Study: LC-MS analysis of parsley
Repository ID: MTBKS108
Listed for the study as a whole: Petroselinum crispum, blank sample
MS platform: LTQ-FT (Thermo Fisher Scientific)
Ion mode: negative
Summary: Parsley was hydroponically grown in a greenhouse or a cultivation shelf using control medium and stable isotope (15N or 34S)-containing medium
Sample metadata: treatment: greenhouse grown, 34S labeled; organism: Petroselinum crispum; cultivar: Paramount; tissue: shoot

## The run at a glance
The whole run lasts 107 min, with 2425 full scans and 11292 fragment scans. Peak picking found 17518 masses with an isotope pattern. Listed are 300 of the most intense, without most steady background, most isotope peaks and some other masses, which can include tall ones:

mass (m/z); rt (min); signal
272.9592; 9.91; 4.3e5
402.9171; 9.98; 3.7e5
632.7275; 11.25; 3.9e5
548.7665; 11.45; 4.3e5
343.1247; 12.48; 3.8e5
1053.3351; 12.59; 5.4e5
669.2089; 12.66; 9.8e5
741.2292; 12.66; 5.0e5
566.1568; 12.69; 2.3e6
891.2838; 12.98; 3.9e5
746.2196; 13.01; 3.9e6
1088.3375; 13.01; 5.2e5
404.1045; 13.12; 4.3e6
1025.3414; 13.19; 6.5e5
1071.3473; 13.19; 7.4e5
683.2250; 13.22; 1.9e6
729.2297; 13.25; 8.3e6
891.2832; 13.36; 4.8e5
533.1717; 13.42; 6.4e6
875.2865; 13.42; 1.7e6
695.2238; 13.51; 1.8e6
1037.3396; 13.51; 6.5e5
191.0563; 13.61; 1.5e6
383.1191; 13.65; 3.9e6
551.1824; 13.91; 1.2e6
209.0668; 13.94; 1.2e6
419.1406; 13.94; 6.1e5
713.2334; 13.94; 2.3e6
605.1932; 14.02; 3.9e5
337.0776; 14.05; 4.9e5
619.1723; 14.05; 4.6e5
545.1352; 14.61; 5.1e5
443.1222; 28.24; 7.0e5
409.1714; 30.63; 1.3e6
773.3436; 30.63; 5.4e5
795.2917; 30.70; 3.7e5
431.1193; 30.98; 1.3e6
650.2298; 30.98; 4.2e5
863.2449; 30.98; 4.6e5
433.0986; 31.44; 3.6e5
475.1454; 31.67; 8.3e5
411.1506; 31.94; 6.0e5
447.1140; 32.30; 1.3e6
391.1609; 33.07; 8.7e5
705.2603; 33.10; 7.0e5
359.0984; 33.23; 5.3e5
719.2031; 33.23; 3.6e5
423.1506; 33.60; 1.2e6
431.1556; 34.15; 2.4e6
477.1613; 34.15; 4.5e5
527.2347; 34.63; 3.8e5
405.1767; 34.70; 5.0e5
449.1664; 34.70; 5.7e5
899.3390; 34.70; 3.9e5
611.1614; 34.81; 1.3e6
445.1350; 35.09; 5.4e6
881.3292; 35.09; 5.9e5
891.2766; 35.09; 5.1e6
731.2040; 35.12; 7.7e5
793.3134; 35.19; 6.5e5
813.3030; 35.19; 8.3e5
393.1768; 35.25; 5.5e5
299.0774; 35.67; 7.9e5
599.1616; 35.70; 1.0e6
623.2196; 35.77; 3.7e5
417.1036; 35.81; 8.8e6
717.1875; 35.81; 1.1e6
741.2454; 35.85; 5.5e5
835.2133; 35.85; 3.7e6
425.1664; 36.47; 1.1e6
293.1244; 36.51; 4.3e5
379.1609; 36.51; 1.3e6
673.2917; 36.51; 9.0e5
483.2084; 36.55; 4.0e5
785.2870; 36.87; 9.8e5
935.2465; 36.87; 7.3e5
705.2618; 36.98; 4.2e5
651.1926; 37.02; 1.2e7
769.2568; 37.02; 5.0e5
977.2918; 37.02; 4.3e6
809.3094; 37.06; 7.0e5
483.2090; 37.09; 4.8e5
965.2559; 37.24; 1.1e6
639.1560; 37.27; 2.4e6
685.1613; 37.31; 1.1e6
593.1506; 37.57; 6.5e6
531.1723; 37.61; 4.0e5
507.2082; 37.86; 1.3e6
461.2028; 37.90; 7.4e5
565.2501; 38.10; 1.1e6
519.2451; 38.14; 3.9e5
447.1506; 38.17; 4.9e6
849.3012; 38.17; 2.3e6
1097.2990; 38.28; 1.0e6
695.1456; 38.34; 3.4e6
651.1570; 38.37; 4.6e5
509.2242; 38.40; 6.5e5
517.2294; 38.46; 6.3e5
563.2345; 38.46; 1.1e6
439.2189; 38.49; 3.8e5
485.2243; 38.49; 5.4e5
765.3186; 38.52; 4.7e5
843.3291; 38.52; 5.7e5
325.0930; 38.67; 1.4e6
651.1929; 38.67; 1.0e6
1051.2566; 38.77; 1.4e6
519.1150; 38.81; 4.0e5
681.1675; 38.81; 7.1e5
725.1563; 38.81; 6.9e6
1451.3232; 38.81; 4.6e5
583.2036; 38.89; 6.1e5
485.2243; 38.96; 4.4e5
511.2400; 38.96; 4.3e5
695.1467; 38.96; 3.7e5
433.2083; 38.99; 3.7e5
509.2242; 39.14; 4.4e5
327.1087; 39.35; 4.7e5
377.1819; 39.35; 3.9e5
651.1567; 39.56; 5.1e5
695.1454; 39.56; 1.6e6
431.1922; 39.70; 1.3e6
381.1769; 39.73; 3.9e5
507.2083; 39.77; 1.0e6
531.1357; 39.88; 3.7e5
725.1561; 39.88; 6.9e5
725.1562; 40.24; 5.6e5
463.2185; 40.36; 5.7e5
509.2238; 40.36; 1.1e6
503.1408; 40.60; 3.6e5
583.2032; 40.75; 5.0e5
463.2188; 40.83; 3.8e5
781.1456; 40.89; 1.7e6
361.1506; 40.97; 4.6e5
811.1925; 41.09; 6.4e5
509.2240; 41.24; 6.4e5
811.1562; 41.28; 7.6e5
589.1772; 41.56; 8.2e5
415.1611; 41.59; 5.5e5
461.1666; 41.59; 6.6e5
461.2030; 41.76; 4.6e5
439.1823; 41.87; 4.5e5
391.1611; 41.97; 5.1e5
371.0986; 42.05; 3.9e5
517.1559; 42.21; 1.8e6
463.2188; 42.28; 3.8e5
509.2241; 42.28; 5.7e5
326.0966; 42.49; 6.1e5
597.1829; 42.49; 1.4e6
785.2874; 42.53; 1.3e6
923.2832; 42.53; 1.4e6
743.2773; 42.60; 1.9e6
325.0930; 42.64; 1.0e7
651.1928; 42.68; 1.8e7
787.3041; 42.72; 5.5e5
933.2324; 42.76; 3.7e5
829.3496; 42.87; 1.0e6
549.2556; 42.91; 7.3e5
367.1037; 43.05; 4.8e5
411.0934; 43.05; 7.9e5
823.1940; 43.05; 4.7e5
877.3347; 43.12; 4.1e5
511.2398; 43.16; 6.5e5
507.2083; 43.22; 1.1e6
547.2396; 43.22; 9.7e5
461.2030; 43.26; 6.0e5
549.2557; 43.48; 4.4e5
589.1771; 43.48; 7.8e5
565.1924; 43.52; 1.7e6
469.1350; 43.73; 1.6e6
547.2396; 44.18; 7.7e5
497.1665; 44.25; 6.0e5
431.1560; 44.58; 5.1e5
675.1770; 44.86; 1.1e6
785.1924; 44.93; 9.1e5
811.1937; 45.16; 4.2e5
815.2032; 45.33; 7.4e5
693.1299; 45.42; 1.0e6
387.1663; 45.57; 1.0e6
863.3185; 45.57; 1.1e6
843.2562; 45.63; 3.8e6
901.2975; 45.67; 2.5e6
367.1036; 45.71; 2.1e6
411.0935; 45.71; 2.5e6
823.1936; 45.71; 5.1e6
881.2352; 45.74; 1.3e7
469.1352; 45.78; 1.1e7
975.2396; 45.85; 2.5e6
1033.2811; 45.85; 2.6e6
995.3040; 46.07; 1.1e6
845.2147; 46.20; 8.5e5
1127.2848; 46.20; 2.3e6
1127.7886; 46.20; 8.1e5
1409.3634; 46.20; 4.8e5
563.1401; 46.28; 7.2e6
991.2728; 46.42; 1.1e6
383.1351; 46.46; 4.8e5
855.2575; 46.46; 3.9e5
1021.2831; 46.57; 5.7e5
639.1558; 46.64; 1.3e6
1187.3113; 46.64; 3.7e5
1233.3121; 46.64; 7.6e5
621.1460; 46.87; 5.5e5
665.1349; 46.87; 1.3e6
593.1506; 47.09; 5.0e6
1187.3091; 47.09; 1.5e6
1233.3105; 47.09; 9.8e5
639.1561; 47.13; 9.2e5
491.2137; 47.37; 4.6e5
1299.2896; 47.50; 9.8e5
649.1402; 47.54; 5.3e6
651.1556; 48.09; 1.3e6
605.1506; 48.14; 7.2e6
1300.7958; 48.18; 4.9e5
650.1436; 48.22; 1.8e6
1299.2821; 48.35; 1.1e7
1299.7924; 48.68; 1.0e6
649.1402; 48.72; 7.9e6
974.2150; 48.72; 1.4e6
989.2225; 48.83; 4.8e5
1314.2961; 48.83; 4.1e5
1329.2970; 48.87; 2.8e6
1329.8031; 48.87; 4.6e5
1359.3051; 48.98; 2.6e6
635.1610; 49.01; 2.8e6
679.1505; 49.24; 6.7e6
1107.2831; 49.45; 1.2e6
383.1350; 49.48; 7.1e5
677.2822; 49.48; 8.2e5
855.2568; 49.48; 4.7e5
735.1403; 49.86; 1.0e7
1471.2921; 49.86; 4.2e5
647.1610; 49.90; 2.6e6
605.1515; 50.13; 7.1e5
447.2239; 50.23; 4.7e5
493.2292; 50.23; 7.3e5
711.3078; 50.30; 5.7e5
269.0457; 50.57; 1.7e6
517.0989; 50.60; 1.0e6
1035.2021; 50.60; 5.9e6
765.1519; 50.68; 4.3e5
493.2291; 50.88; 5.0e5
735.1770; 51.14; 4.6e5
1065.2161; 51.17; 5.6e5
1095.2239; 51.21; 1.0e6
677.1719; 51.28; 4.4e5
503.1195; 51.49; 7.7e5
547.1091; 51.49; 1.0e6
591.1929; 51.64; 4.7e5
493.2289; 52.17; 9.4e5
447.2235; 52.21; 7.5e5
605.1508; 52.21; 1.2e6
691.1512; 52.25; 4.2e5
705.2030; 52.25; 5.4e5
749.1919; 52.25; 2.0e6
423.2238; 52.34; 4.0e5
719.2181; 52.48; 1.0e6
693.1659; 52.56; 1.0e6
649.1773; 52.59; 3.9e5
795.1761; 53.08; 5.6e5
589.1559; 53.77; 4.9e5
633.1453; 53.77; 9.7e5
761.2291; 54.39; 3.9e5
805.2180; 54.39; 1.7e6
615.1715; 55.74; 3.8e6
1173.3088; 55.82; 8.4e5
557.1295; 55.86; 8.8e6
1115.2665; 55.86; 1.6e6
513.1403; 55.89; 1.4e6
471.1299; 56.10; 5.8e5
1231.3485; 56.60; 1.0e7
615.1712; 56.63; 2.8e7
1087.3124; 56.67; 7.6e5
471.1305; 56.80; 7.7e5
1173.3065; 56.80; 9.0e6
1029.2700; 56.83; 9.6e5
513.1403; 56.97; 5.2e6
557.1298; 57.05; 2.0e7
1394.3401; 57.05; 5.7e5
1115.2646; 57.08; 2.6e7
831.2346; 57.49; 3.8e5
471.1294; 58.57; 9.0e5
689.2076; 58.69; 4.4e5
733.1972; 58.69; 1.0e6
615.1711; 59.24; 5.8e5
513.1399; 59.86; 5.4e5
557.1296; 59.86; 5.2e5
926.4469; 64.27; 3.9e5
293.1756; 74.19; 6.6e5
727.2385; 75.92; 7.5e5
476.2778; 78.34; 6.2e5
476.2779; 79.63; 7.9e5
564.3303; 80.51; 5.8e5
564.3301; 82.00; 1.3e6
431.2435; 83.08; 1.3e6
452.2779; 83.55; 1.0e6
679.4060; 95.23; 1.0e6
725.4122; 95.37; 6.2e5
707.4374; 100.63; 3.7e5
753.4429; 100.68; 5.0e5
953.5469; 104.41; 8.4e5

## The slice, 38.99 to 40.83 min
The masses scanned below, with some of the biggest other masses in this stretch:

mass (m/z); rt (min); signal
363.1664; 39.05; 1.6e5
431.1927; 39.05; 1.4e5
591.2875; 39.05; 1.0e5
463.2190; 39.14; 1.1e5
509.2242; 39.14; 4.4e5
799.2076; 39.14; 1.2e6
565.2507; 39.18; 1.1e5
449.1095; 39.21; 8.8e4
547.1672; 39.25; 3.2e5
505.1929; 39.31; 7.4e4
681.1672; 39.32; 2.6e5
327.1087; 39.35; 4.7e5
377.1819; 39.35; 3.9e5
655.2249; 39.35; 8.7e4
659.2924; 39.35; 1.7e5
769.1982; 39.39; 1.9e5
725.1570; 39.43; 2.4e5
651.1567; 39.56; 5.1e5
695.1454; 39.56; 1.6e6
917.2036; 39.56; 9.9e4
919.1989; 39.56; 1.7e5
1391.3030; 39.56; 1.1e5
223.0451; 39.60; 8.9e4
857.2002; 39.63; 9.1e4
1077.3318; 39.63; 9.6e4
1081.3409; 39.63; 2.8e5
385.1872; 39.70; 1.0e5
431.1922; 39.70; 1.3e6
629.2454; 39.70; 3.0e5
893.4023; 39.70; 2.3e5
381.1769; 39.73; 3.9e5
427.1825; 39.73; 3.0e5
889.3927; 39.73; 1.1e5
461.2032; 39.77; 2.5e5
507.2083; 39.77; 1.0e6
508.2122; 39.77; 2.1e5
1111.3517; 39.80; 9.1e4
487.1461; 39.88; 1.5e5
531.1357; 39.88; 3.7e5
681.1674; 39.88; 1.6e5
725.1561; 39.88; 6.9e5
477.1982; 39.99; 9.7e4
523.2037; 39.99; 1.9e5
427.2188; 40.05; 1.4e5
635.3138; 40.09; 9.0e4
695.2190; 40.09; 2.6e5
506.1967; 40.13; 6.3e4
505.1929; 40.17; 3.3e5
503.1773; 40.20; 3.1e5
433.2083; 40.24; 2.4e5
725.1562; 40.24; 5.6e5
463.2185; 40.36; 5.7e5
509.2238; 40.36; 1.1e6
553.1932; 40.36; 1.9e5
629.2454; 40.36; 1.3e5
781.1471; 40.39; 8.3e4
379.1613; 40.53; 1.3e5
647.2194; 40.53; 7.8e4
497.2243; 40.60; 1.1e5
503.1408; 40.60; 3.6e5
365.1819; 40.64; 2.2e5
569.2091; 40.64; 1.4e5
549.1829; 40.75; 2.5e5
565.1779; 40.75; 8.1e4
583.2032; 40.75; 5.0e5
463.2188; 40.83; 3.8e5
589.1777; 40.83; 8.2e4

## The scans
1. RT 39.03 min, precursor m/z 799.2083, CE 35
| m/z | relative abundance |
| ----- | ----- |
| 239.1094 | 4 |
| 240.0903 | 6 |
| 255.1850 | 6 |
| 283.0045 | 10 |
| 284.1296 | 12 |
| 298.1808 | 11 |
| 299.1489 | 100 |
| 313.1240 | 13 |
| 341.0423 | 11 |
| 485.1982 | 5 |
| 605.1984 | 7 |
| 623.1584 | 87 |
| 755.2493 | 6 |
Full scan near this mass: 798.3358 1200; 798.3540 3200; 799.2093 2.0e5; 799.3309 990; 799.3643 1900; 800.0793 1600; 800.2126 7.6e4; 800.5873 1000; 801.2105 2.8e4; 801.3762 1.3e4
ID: Ion formula probably C38H39O19-. (p = 0.59).
Fragment ions:
- m/z 299.1489 C15H23O6-
- m/z 313.1240 C22H17O2-
- m/z 485.1982 C30H29O6-
- m/z 623.1584 C35H27O11-
Ranked candidates for C38H40O19 [M-H]-:
- COc1cc(C=CC(=O)OCC2OC(Oc3c(-c4ccc(O)c(OC)c4)oc4cc(O)cc(O)c4c3=O)C(OC3OC(C)C(O)C(O)C3O)C(O)C2O)ccc1O: 0.13
- isoscoparin 2''-[6-(E)-feruloylglucoside], COc1cc(C=CC(=O)OCC2OC(OC3C(c4c(O)cc5oc(-c6ccc(O)c(OC)c6)cc(=O)c5c4O)OC(CO)C(O)C3O)C(O)C(O)C2O)ccc1O: 0.09
- CCC1OC(Oc2c(-c3ccc(O)c(O)c3)oc3cc(O)cc(O)c3c2=O)C(OC2OC(COC(=O)C=Cc3ccc(O)c(OC)c3)C(O)C(O)C2O)C(O)C1O: 0.07
- Isorhamnetin 3-(3'''-ferulylrobinobioside), COc1cc(C=CC(=O)OC2C(O)C(C)OC(OCC3OC(Oc4c(-c5ccc(O)c(OC)c5)oc5cc(O)cc(O)c5c4=O)C(O)C(O)C3O)C2O)ccc1O: 0.04
- COc1cc(C=CC(=O)OCC2OC(OC3C(Oc4c(-c5ccc(O)c(O)c5)oc5cc(C)cc(O)c5c4=O)OC(CO)C(O)C3O)C(O)C(O)C2O)ccc1O: 0.03
- other: 0.64

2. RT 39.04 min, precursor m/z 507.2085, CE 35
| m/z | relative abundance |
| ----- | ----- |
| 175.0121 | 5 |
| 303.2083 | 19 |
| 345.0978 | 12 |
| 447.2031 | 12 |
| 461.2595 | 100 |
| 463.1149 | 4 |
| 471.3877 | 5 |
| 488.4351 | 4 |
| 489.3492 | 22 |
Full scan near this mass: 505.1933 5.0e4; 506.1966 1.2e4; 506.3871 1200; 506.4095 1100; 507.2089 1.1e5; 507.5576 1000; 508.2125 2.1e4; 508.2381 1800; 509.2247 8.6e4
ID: Ion formula probably C22H35O13-. A better scan would help confirm this. Some main peaks are unassigned, so the spectrum may be mixed.

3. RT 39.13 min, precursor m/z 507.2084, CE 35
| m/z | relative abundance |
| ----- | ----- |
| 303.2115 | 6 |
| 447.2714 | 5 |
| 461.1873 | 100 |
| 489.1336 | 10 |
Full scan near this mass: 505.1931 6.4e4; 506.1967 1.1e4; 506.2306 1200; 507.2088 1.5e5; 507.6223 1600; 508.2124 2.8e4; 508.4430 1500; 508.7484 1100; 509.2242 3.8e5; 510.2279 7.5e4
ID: Ion formula probably C22H35O13-. A better scan would help confirm this. Some main peaks are unassigned, so the spectrum may be mixed.

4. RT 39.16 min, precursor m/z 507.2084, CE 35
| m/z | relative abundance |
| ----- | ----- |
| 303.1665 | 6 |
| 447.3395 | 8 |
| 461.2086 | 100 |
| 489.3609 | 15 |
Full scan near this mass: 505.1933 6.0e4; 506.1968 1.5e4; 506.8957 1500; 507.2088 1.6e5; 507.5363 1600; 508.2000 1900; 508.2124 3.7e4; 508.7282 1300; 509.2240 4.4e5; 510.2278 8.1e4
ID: Ion formula probably C22H35O13-. A better scan would help confirm this.

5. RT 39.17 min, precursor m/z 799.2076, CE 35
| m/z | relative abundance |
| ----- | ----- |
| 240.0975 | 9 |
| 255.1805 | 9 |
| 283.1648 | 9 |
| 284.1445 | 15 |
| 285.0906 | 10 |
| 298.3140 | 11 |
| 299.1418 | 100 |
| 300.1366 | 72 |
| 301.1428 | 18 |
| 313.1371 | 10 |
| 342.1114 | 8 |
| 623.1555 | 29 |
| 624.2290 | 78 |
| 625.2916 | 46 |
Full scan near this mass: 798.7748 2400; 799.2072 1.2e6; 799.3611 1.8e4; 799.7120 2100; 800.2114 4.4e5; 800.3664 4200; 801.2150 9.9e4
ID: Ion formula probably C38H39O19-. A better scan would help confirm this.

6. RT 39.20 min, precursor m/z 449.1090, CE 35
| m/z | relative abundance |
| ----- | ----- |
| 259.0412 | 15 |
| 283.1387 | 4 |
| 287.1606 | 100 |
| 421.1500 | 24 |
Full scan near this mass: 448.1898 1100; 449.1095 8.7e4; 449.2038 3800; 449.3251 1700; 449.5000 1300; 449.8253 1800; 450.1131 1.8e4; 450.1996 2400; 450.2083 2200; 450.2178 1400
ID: Ion formula probably C21H21O11-. A better scan would help confirm this. Some main peaks are unassigned, so the spectrum may be mixed.

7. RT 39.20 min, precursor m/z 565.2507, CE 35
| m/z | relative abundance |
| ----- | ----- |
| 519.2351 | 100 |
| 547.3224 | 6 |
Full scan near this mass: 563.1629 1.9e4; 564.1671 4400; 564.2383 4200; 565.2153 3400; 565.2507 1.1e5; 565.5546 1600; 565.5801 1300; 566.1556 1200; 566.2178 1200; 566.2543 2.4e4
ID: Ion formula probably C25H41O14-. A better scan would help confirm this. Some main peaks are unassigned, so the spectrum may be mixed.

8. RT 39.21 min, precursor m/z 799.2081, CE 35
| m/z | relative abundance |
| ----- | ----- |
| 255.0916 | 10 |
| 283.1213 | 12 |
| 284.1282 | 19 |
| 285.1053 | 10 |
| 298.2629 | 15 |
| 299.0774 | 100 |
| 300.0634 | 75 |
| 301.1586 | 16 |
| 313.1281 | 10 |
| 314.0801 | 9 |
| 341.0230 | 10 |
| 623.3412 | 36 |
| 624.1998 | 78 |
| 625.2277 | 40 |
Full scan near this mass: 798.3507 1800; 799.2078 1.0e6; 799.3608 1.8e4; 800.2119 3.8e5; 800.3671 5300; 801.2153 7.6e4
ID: Ion formula probably C38H39O19-. A better scan would help confirm this. (p = 0.77).
Fragment ions:
- m/z 299.0774 C13H15O8-
- m/z 300.0634 C16H12O6-•
- m/z 301.1586 C22H21O-
- m/z 313.1281 C15H21O7-
- m/z 624.1998 C36H32O10-•
Ranked candidates for C38H40O19 [M-H]-:
- COc1cc(C=CC(=O)OCC2OC(Oc3c(-c4ccc(O)c(OC)c4)oc4cc(O)cc(O)c4c3=O)C(OC3OC(C)C(O)C(O)C3O)C(O)C2O)ccc1O: 0.07
- isoscoparin 2''-[6-(E)-feruloylglucoside], COc1cc(C=CC(=O)OCC2OC(OC3C(c4c(O)cc5oc(-c6ccc(O)c(OC)c6)cc(=O)c5c4O)OC(CO)C(O)C3O)C(O)C(O)C2O)ccc1O: 0.05
- CCC1OC(Oc2c(-c3ccc(O)c(O)c3)oc3cc(O)cc(O)c3c2=O)C(OC2OC(COC(=O)C=Cc3ccc(O)c(OC)c3)C(O)C(O)C2O)C(O)C1O: 0.05
- Isorhamnetin 3-(3'''-ferulylrobinobioside), COc1cc(C=CC(=O)OC2C(O)C(C)OC(OCC3OC(Oc4c(-c5ccc(O)c(OC)c5)oc5cc(O)cc(O)c5c4=O)C(O)C(O)C3O)C2O)ccc1O: 0.03
- other: 0.80

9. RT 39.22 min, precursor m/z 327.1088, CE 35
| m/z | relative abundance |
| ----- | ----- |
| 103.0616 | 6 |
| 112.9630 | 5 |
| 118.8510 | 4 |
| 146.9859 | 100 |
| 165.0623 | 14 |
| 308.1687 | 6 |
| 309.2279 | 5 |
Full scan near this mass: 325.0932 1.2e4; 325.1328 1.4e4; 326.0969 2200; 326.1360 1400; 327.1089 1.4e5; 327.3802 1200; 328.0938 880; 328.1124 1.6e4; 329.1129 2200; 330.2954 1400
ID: Ion formula C15H19O8-; adduct and structure open. A better scan would help confirm this. Some main peaks are unassigned, so the spectrum may be mixed.

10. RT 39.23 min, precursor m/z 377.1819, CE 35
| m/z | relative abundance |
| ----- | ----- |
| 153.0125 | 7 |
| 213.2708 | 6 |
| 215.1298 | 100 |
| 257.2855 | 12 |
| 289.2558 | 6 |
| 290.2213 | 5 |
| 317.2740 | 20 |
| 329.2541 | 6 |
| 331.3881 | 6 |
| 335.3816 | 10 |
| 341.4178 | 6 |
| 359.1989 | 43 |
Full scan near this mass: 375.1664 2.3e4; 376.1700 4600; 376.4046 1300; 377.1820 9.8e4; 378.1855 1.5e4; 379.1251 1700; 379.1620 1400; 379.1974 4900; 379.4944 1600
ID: Ion formula probably C17H29O9-. (p = 0.58).
Fragment ions:
- m/z 215.1298 C11H19O4-

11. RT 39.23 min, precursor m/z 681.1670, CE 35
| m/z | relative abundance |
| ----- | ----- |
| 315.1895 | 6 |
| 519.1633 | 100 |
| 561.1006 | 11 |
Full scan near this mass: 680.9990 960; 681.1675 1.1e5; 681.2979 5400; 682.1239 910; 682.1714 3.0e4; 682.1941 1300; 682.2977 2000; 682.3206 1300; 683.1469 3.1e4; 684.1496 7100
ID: Ion formula C30H33O18-; adduct and structure open. A better scan would help confirm this.

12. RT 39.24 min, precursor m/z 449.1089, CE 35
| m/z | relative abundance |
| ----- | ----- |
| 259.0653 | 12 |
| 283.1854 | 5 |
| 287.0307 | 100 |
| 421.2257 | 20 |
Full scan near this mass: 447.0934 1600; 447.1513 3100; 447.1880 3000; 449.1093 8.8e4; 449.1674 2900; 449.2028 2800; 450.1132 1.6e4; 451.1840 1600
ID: Ion formula probably C21H21O11-. A better scan would help confirm this. Some main peaks are unassigned, so the spectrum may be mixed.

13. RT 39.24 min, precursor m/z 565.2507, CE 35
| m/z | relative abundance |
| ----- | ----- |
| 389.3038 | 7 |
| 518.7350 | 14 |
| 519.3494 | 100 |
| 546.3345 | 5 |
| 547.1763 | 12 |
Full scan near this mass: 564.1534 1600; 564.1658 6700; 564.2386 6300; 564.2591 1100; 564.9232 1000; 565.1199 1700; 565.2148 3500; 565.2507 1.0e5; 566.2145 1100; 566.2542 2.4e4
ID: Ion formula probably C25H41O14-. A better scan would help confirm this. Some main peaks are unassigned, so the spectrum may be mixed.

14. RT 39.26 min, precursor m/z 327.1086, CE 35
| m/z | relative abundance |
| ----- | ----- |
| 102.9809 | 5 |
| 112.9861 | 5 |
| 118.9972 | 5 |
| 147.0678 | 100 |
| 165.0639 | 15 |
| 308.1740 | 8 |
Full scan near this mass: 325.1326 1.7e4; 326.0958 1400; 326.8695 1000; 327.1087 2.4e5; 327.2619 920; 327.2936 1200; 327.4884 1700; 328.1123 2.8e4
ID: Ion formula C15H19O8-; adduct and structure open. A better scan would help confirm this. Some main peaks are unassigned, so the spectrum may be mixed.

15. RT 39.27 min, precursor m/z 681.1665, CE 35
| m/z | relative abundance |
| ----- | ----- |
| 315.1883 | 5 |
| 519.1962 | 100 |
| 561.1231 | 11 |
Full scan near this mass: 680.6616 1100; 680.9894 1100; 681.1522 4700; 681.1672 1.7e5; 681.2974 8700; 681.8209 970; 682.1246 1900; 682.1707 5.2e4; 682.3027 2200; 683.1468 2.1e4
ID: Ion formula C30H33O18-; adduct and structure open. A better scan would help confirm this. Some main peaks are unassigned, so the spectrum may be mixed.

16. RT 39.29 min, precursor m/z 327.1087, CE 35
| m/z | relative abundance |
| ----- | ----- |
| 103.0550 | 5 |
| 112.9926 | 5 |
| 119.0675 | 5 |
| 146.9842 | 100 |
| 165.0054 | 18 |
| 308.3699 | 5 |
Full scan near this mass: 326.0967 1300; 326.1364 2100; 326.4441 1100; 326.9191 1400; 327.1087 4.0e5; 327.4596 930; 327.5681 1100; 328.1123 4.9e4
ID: Ion formula C15H19O8-; adduct and structure open. A better scan would help confirm this. Some main peaks are unassigned, so the spectrum may be mixed.

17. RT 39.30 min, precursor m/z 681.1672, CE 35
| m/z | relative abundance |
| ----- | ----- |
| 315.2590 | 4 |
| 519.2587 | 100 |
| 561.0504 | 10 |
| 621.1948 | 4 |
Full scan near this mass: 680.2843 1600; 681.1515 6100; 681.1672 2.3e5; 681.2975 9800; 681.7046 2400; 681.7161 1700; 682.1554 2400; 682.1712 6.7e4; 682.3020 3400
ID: Ion formula C30H33O18-; adduct and structure open. A better scan would help confirm this. Some main peaks are unassigned, so the spectrum may be mixed.

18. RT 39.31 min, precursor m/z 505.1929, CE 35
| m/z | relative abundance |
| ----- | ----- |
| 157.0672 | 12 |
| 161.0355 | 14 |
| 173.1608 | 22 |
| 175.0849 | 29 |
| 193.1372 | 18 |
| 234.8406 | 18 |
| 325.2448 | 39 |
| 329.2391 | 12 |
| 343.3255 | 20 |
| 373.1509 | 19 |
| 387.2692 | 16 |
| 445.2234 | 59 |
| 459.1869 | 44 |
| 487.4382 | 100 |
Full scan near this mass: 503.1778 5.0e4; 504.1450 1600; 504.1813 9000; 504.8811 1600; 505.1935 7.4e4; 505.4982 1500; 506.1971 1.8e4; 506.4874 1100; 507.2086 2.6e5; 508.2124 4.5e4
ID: Ion formula probably C22H33O13-. Some main peaks are unassigned, so the spectrum may be mixed.

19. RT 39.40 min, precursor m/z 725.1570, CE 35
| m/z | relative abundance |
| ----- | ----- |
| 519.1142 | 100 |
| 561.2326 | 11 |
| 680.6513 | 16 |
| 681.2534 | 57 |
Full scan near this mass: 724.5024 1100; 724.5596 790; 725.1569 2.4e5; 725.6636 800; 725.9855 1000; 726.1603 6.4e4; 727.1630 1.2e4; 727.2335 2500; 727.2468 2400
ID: Ion formula probably C31H33O20-. (p = 0.55).
Fragment ions:
- m/z 519.1142 C24H23O13-

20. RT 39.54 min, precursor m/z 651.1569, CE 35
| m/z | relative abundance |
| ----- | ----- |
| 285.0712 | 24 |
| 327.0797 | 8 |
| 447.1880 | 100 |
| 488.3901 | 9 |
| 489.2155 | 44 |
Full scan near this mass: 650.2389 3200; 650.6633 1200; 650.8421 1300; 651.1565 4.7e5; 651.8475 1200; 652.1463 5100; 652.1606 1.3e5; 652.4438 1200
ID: Ion formula C29H31O17-; adduct and structure open. A better scan would help confirm this. Some main peaks are unassigned, so the spectrum may be mixed.

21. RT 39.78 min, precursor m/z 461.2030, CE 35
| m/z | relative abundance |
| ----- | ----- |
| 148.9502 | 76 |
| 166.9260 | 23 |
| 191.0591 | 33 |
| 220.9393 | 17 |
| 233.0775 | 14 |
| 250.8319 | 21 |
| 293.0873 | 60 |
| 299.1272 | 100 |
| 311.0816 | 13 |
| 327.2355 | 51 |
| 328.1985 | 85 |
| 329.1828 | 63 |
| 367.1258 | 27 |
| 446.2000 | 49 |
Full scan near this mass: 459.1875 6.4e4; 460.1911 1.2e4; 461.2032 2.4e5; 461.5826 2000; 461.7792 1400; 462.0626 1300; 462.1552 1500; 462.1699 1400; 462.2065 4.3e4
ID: Ion formula probably C21H33O11-. This ion alone may not settle the call. Some main peaks are unassigned, so the spectrum may be mixed.

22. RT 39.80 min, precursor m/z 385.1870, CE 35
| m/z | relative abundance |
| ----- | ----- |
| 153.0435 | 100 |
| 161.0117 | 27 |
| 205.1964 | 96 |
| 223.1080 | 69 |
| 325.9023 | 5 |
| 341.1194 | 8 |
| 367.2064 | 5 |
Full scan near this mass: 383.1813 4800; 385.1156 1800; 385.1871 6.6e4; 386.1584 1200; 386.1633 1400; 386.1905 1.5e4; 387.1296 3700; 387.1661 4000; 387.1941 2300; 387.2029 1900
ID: Ion formula probably C19H29O8-. This ion alone may not settle the call. Some main peaks are unassigned, so the spectrum may be mixed.

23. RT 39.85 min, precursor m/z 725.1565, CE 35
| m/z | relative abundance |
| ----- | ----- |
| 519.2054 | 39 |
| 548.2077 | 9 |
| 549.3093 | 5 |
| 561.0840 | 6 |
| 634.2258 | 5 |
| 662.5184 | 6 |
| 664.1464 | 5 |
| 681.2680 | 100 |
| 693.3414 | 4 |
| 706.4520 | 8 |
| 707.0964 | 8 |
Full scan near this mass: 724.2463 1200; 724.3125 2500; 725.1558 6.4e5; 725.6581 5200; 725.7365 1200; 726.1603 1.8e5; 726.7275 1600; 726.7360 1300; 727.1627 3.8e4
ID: Ion formula probably C31H33O20-. A better scan would help confirm this. Some main peaks are unassigned, so the spectrum may be mixed.

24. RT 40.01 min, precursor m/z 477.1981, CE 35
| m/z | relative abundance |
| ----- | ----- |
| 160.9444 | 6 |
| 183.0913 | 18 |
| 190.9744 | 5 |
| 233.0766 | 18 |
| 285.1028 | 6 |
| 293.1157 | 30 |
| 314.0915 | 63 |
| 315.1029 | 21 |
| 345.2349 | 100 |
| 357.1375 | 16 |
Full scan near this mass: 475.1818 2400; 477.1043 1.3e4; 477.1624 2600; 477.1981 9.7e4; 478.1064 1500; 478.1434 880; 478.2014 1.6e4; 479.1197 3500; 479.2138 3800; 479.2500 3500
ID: Ion formula probably C21H33O12-. This ion alone may not settle the call. Some main peaks are unassigned, so the spectrum may be mixed.

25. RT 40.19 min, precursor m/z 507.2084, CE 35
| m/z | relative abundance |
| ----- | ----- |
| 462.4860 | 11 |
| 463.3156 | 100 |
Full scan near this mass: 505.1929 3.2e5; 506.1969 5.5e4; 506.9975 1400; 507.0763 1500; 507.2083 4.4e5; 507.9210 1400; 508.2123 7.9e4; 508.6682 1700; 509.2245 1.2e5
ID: Ion formula probably C22H35O13-. A better scan would help confirm this. Some main peaks are unassigned, so the spectrum may be mixed.

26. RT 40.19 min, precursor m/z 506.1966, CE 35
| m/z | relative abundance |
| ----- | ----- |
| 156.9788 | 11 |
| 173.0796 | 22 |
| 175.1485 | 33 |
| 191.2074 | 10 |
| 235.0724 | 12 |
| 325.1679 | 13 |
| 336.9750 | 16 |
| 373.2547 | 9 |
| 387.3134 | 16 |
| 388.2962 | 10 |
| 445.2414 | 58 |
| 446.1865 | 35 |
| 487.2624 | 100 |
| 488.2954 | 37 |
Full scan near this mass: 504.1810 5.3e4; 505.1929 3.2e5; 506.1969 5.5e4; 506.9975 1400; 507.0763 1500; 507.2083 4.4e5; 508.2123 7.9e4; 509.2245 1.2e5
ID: Ion formula probably C22H33O13-. What was isolated is the M+1 isotope of that ion.

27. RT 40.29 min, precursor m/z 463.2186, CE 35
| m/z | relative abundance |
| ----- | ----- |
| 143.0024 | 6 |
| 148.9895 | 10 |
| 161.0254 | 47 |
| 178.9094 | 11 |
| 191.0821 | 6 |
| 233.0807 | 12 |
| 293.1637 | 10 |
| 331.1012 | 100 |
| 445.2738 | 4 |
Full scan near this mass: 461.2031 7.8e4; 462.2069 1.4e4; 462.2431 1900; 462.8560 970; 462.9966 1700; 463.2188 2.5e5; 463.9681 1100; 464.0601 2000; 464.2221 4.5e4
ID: Ion formula probably C21H35O11-. This ion alone may not settle the call.

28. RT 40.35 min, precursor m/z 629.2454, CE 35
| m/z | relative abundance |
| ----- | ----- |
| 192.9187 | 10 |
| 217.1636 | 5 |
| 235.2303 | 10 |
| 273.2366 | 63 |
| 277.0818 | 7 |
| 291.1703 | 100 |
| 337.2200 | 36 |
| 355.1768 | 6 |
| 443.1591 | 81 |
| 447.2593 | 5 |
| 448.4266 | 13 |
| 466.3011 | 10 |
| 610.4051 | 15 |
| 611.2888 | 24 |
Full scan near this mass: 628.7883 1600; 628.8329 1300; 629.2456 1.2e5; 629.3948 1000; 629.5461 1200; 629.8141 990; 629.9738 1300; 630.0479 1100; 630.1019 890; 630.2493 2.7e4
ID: Ranked ion formulas (unconfirmed): C24H46N4O9PS2-, score 0.16. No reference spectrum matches.

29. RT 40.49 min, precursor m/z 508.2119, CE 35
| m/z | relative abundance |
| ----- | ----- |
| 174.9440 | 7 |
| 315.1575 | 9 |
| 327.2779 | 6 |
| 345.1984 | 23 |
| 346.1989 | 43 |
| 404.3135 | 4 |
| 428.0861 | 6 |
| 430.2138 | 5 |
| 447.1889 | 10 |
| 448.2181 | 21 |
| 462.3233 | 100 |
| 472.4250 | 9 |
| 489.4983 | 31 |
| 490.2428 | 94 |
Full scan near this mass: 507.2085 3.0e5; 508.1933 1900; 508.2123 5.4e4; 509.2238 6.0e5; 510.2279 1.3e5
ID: Ion formula probably C22H35O13-. What was isolated is the M+1 isotope of that ion.

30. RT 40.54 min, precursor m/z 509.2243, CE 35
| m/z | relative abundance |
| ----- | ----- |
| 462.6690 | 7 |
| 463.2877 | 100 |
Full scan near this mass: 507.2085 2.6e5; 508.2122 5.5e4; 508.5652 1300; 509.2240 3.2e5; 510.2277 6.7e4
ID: Ion formula C22H37O13-; adduct and structure open. This ion alone may not settle the call. Some main peaks are unassigned, so the spectrum may be mixed.

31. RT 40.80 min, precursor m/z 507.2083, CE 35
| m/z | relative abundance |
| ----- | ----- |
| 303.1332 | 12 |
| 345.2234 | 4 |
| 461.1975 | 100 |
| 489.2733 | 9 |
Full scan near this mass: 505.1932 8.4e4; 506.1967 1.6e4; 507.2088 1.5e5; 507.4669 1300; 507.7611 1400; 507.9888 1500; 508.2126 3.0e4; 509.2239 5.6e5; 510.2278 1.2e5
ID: Ion formula probably C22H35O13-.

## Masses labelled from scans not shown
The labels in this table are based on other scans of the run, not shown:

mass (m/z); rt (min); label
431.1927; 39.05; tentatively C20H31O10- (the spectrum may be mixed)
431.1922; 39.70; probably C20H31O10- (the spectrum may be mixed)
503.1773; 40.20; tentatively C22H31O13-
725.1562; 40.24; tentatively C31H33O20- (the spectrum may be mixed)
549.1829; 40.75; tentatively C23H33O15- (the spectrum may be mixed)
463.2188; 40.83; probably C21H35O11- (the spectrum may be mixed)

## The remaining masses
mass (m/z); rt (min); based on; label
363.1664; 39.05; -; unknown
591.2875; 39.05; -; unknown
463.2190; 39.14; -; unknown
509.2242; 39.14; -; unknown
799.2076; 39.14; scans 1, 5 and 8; tentatively C38H39O19-
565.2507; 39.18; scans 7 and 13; tentatively C25H41O14- (the spectrum may be mixed)
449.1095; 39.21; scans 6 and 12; tentatively C21H21O11- (the spectrum may be mixed)
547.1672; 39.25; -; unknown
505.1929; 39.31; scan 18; tentatively C22H33O13- (the spectrum may be mixed)
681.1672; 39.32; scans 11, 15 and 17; probably C30H33O18-
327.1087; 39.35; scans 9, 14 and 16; probably C15H19O8- (the spectrum may be mixed)
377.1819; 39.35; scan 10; tentatively C17H29O9-
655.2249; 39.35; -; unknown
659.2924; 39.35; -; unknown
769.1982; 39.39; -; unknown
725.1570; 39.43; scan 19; tentatively C31H33O20-
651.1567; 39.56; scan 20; probably C29H31O17- (the spectrum may be mixed)
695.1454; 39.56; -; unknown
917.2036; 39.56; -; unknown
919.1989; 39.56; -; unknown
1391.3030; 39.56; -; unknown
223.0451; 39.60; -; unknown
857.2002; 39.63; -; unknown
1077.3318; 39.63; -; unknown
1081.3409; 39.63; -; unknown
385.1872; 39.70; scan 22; tentatively C19H29O8- (the spectrum may be mixed)
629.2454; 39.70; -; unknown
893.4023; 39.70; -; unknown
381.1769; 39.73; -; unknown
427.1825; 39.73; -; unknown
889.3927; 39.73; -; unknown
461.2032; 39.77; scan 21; tentatively C21H33O11- (the spectrum may be mixed)
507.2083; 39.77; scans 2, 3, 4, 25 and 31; tentatively C22H35O13- (the spectrum may be mixed)
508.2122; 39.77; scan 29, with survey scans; probably an isotope peak of 507.2083
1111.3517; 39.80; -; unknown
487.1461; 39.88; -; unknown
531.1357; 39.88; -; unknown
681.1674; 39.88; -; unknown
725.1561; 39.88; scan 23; tentatively C31H33O20- (the spectrum may be mixed)
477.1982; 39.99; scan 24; tentatively C21H33O12- (the spectrum may be mixed)
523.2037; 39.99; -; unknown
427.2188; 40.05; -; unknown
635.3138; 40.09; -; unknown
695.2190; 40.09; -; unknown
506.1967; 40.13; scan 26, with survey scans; probably an isotope peak of 505.1929
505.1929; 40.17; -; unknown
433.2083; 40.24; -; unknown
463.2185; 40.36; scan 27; tentatively C21H35O11-
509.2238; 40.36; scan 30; probably C22H37O13- (the spectrum may be mixed)
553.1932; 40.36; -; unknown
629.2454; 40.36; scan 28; unknown
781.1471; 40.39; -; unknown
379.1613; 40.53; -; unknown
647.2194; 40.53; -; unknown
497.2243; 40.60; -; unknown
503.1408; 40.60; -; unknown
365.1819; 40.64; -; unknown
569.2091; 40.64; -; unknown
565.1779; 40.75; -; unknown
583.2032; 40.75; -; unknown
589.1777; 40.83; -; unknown